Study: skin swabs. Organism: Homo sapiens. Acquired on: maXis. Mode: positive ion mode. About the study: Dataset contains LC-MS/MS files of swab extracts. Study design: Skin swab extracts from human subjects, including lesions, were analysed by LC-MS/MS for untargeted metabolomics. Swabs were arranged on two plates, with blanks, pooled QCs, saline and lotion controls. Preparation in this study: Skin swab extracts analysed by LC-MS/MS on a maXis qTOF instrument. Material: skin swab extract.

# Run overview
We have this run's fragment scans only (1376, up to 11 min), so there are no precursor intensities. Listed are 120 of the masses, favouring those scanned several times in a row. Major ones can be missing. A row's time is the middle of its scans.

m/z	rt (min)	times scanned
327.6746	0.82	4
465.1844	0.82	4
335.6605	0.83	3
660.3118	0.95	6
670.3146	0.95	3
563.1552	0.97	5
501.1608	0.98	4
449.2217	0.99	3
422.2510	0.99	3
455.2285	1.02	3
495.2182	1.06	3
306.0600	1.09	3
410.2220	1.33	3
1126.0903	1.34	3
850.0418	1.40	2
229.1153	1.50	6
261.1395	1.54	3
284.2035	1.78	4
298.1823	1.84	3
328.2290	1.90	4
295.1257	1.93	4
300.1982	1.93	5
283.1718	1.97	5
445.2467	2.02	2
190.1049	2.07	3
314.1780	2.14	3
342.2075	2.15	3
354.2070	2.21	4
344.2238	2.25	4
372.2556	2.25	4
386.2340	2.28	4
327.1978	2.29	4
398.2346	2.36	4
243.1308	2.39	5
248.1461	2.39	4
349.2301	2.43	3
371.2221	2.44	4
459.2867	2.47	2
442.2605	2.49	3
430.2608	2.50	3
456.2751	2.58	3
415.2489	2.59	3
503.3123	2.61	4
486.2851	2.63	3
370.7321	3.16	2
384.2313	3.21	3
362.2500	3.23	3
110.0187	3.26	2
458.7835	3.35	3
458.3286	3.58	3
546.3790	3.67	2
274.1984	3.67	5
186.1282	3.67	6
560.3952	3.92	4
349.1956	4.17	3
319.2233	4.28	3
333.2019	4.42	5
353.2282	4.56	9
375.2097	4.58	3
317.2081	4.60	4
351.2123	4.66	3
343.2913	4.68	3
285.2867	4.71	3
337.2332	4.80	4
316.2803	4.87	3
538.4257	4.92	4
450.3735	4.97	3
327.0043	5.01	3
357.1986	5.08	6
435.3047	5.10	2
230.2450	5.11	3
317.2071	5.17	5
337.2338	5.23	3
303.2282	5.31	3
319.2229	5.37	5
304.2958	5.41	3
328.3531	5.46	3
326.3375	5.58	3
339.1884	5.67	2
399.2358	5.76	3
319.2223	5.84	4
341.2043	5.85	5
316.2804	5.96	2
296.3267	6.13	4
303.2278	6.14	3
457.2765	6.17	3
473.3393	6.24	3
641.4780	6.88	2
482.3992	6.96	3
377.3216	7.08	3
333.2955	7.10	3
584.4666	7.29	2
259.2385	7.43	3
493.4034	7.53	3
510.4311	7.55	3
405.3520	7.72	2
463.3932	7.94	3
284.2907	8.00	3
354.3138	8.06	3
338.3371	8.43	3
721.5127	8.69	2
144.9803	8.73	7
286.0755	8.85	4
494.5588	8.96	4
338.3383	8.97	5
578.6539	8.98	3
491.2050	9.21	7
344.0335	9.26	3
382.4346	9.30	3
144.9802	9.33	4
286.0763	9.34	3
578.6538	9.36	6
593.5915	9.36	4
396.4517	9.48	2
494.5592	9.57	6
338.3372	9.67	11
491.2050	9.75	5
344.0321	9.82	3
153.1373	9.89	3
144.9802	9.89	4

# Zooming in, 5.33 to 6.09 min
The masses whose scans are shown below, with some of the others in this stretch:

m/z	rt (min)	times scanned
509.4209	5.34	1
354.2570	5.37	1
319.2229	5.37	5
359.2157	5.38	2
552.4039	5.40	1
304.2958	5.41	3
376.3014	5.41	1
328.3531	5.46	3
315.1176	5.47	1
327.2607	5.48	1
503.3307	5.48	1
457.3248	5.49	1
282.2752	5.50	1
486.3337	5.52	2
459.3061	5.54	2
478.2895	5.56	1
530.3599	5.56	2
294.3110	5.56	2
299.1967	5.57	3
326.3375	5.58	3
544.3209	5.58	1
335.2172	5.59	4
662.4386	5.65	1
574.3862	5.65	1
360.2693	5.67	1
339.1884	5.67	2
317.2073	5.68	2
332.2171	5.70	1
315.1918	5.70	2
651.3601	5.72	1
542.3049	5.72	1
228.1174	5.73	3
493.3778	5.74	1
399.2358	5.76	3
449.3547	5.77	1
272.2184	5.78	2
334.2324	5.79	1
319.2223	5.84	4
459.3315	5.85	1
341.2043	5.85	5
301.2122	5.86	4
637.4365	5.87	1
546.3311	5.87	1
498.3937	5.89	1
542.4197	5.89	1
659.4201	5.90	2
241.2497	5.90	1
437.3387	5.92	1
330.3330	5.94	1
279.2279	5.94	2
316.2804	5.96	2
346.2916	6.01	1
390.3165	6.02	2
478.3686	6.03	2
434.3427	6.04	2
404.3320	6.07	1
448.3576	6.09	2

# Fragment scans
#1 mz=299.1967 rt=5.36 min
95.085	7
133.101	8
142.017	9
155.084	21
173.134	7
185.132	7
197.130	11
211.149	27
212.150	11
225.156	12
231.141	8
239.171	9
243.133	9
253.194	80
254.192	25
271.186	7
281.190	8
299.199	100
The ion is C20H27O2+. This scan alone may not settle the call. Estimated probability 0.92.
Peak assignments: 95.085 C7H11+; 133.101 C10H13+; 155.084 C12H11+; 173.134 C13H17+; 185.132 C14H17+; 197.130 C15H17+; 211.149 C16H19+ loss of C4H8O2; 253.194 C19H25+ loss of CH2O2; 281.190 C20H25O+ loss of H2O; 299.199 C20H27O2+ (precursor)

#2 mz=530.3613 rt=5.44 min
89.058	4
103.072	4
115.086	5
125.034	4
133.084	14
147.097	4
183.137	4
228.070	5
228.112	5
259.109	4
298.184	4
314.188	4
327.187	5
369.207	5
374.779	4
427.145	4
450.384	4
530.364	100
Small ions: 115.086 C5H11N2O+, 89.058 C4H9O2+. Commonly read as 89.058 (polyethylene glycol unit), though other structures fit.

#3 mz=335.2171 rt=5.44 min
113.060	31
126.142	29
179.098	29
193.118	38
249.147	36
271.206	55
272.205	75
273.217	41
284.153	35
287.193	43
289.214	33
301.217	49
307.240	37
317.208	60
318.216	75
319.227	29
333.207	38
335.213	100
Precursor loses H2O to 317.208, CH2O2 to 289.214.

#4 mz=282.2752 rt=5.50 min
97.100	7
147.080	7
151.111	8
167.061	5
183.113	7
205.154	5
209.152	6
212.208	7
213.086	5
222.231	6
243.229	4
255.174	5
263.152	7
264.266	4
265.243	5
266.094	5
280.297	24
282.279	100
Precursor loses H2O to 264.266. Small ions: 97.100 C7H13+.

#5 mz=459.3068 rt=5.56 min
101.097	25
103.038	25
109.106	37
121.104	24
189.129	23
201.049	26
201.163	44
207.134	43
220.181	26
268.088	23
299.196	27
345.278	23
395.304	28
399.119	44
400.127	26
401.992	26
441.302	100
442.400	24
Tentative composition C28H43O5+. This scan alone may not settle the call. Some main peaks are unassigned, so the spectrum may be mixed.

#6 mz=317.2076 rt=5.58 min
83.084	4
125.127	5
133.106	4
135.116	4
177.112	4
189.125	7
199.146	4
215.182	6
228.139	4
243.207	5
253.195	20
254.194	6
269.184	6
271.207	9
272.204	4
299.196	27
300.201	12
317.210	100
The ion is C20H29O3+. This scan alone may not settle the call.

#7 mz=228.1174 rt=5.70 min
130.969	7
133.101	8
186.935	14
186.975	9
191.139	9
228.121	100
The ion is C9H19NNaO4+. This ion alone may not settle the call.

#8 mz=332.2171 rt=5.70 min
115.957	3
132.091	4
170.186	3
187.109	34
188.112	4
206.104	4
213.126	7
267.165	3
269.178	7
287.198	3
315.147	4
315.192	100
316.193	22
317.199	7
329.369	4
[M+NH4]+ of C20H26O3; best candidate, uncertain: CC(C)c1ccc2c(c1)C(=O)CC1C(C)(C(=O)O)CCCC21C. Estimated probability 0.56.
Peak assignments: 187.109 C13H15O+; 213.126 C15H17O+; 315.192 C20H27O3+ loss of NH3
Candidates for C20H26O3 [M+NH4]+, with the chance of each: CC(C)c1ccc2c(c1)C(=O)CC1C(C)(C(=O)O)CCCC21C (0.56); CC(C)c1ccc2c(c1)C(=O)CC1C(C)(OC=O)CCCC21C (0.08); CC(C)c1cc2c(cc1O)C1(C)CCCC3(C)C(=O)OC(C2)C31 (0.06); CC(C)c1ccc2c(c1)CC(=O)C1C(C)(C(=O)O)CCCC21C (0.05); CC(C)c1ccc2c(c1)C(=O)CC1(C)C(C(=O)O)CCCC21C (0.05); not listed (0.20)

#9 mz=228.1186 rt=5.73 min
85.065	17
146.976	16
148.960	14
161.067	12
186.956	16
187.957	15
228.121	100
The ion is C9H19NNaO4+. This ion alone may not settle the call.

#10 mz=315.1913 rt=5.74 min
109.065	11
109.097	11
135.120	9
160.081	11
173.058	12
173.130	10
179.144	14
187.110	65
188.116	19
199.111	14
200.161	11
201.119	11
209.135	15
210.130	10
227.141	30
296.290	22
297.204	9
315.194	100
Comes out with scan 8, and together they fit one molecule, C20H26O3, as [M+NH4]+ there and [M+H]+ here. That would make the ion C20H27O3+.

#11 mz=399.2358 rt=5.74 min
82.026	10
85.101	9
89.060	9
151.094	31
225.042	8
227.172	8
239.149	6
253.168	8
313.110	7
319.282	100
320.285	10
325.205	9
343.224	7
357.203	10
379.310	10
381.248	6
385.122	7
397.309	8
Likely formula C18H38O7S ([M+H]+, ion C18H39O7S+). Estimated probability 0.84. Likely class: Organic sulfuric acids and derivatives. This scan alone may not settle the call.
Peak assignments: 85.101 C6H13+; 89.060 C4H9O2+; 239.149 C10H23O6+; 319.282 C18H39O4+ loss of SO3; 325.205 C15H33O5S+ loss of C3H6O2
Candidates for C18H38O7S [M+H]+, with the chance of each: 2-[2-(2-dodecoxyethoxy)ethoxy]ethyl hydrogen sulfate, CCCCCCCCCCCCOCCOCCOCCOS(=O)(=O)O (0.45); not listed (0.55)

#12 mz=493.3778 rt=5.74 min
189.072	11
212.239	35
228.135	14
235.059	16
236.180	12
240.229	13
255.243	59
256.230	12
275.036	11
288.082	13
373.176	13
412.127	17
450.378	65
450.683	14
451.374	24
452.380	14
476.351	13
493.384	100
Precursor loses NH3 to 476.351.

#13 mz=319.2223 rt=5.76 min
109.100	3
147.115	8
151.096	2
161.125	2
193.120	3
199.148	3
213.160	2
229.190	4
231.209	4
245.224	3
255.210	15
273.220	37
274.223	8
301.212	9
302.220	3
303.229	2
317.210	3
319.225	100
Tentative composition C20H31O3+. Estimated probability 0.80.
Peak assignments: 109.100 C8H13+; 147.115 C11H15+; 193.120 C12H17O2+; 199.148 C15H19+; 231.209 C17H27+ loss of C3H4O3; 245.224 C18H29+ loss of C2H2O3; 255.210 C19H27+ loss of CH2O2 + H2O; 273.220 C19H29O+ loss of CH2O2; 301.212 C20H29O2+ loss of H2O; 319.225 C20H31O3+ (precursor)
Candidates for C20H30O3 [M+H]+, with the chance of each: Isosteviol, CC12CCC3C(CCC4C(C)(C(=O)O)CCCC34C)(CC1=O)C2 (0.19); not listed (0.81)

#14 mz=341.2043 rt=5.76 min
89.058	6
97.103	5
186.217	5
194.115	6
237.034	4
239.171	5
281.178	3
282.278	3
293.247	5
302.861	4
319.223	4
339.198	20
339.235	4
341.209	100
The ion is C20H30NaO3+. This ion alone may not settle the call.

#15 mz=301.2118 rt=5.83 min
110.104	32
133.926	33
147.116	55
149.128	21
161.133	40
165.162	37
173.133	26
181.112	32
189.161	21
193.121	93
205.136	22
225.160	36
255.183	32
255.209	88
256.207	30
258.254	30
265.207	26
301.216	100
Tentative formulas, best first: C15H29N2O4+ 0.70. If right, neutral C15H28N2O4, [M+H]+. Under C15H29N2O4+: fragments: 255.209 C14H27N2O2+, 225.160 C12H21N2O2+, 193.121 C12H17O2+, 189.161 C9H21N2O2+, 173.133 C13H17+, 165.162 C12H21+, 161.133 C12H17+, 149.128 C6H17N2O2+, 147.116 C11H15+.

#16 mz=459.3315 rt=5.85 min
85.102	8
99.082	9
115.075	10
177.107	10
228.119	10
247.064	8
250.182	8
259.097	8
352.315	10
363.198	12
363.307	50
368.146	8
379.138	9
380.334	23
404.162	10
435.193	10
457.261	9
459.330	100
Small ions: 99.082 C6H11O+, 85.102 C6H13+.

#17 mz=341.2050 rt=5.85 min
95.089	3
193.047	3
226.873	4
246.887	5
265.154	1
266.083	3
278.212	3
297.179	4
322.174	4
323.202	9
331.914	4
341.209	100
Tentative composition C20H30NaO3+. This scan alone may not settle the call.

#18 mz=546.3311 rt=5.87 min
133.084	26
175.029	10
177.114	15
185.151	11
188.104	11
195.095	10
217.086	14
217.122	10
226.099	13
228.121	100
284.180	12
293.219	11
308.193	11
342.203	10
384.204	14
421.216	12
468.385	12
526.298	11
No confident match or formula.

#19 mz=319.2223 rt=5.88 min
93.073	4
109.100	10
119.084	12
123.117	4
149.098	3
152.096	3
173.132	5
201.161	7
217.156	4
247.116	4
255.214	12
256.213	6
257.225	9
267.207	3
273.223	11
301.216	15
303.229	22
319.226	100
The ion is C20H31O3+. This scan alone may not settle the call.

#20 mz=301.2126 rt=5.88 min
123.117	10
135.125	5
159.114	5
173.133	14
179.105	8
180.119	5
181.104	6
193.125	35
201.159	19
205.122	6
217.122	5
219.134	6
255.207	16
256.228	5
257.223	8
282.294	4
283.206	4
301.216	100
The ion is C20H29O2+. This scan alone may not settle the call.

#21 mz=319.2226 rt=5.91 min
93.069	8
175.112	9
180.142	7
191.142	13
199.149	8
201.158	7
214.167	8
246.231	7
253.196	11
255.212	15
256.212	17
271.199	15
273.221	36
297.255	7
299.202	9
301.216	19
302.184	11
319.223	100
Likely formula C20H30O3 ([M+H]+, ion C20H31O3+). This scan alone may not settle the call. Estimated probability 0.74.
Peak assignments: 93.069 C7H9+; 175.112 C12H15O+; 191.142 C13H19O+; 199.149 C15H19+; 253.196 C19H25+; 255.212 C19H27+ loss of CH2O2 + H2O; 273.221 C19H29O+ loss of CH2O2; 301.216 C20H29O2+ loss of H2O; 319.223 C20H31O3+ (precursor)
Candidates for C20H30O3 [M+H]+, with the chance of each: Isosteviol, CC12CCC3C(CCC4C(C)(C(=O)O)CCCC34C)(CC1=O)C2 (0.32); Steviol, C=C1CC23CCC4C(C)(C(=O)O)CCCC4(C)C2CCC1(O)C3 (0.20); CC(C)C1=CC2=C(O)CC3C(C)(C(=O)O)CCCC3(C)C2CC1 (0.03); not listed (0.45)

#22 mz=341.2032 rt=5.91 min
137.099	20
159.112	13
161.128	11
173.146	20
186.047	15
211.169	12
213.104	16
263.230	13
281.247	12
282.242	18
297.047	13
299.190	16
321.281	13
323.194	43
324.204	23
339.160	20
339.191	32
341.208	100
Comes out with scan 21, and the two masses fit one molecule, C20H30O3, as [M+H]+ there and [M+Na]+ here. Going by this scan only: Precursor loses H2O to 323.194, C2H2O to 299.190.

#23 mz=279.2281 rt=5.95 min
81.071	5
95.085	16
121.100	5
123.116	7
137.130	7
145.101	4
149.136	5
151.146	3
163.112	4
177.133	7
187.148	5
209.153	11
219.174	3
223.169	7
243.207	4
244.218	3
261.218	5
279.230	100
Tentative composition C18H31O2+. This scan alone may not settle the call. Estimated probability 0.90.
Peak assignments: 81.071 C6H9+; 95.085 C7H11+; 121.100 C9H13+; 123.116 C9H15+; 145.101 C11H13+; 151.146 C11H19+; 163.112 C11H15O+; 209.153 C13H21O2+ loss of C5H10; 219.174 C15H23O+ loss of C3H8O; 223.169 C14H23O2+ loss of C4H8; 261.218 C18H29O+ loss of H2O; 279.230 C18H31O2+ (precursor)

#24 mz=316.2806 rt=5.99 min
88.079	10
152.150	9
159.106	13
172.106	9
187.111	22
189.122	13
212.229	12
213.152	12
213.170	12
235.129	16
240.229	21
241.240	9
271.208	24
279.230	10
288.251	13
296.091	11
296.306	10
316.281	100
Tentative composition C18H38NO3+. This scan alone may not settle the call.

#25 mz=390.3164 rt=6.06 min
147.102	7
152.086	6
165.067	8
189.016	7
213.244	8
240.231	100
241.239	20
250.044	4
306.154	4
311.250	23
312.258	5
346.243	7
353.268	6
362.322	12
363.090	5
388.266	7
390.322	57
Tentative composition C21H44NO5+. This scan alone may not settle the call. Estimated probability 0.70.
Peak assignments: 147.102 C7H15O3+; 240.231 C15H30NO+; 362.322 C20H44NO4+ loss of CO; 390.322 C21H44NO5+ (precursor)
Candidates for C21H43NO5 [M+H]+, with the chance of each: CCCCCCCCCCCCN(C=O)CCOCCOCCOCCO (in silico) (0.14); not listed (0.86)

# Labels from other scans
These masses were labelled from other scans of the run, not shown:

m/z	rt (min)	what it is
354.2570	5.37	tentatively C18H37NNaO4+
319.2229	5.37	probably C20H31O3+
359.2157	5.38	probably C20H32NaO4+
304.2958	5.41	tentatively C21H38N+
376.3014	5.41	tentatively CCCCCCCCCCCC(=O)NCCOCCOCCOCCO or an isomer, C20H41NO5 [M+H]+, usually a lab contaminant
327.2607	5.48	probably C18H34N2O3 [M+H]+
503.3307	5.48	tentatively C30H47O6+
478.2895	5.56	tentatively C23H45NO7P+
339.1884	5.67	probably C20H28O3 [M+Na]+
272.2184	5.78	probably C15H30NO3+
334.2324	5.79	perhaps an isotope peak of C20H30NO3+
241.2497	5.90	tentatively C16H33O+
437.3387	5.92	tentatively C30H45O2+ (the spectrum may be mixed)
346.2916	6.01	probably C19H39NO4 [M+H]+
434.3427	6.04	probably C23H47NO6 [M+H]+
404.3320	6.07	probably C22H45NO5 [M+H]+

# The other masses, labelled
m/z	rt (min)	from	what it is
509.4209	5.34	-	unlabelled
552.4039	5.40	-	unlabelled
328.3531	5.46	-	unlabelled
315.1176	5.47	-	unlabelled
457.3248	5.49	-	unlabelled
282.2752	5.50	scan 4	unlabelled
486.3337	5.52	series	probably a PEG-type polymer or detergent, one of a series with steps of C2H4O
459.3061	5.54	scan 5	tentatively C28H43O5+ (the spectrum may be mixed)
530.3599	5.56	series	probably a PEG-type polymer or detergent, one of a series with steps of C2H4O
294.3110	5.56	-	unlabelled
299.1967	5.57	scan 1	probably C20H27O2+
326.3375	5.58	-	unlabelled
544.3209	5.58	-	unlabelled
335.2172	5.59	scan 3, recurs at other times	unlabelled (perhaps background, or a peak's tail)
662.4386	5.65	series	probably a PEG-type polymer or detergent, one of a series with steps of C2H4O
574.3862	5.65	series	probably a PEG-type polymer or detergent, one of a series with steps of C2H4O
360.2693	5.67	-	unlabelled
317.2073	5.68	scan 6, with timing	probably [M+H]+ of the molecule that gives 339.1884 (C20H28O3)
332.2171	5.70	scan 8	tentatively CC(C)c1ccc2c(c1)C(=O)CC1C(C)(C(=O)O)CCCC21C, C20H26O3 [M+NH4]+
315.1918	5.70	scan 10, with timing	probably [M+H]+ of the molecule that gives 332.2171 (tentatively CC(C)c1ccc2c(c1)C(=O)CC1C(C)(C(=O)O)CCCC21C)
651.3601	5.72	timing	probably [2M+Na]+ of the molecule that gives 332.2171 (tentatively CC(C)c1ccc2c(c1)C(=O)CC1C(C)(C(=O)O)CCCC21C)
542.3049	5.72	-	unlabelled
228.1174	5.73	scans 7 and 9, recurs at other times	probably C9H19NNaO4+ (perhaps background, or a peak's tail)
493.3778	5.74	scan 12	unlabelled
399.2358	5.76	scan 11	probably C18H38O7S [M+H]+
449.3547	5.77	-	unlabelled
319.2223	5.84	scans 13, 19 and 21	probably C20H30O3 [M+H]+
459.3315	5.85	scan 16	unlabelled
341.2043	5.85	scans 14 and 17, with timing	probably [M+Na]+ of the molecule that gives 319.2223 (C20H30O3)
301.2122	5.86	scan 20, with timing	probably [M+H-H2O]+ of the molecule that gives 319.2223 (C20H30O3)
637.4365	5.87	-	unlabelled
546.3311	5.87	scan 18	unlabelled
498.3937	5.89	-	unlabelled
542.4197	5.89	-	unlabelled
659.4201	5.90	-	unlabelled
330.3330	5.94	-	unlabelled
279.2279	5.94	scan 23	tentatively C18H31O2+
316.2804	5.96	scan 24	tentatively C18H38NO3+
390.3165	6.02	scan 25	tentatively C21H44NO5+
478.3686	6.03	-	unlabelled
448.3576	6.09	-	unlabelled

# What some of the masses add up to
- At 5.67 min, 2 masses probably come from one molecule, C20H28O3: 339.1884 [M+Na]+ and 317.2073 [M+H]+.
- At 5.70 min, 3 masses probably come from one molecule, tentatively CC(C)c1ccc2c(c1)C(=O)CC1C(C)(C(=O)O)CCCC21C (C20H26O3): 332.2171 [M+NH4]+, 315.1918 [M+H]+ and 651.3601 [2M+Na]+.
- At 5.84 min, 3 masses probably come from one molecule, C20H30O3: 319.2223 [M+H]+, 341.2043 [M+Na]+ and 301.2122 [M+H-H2O]+.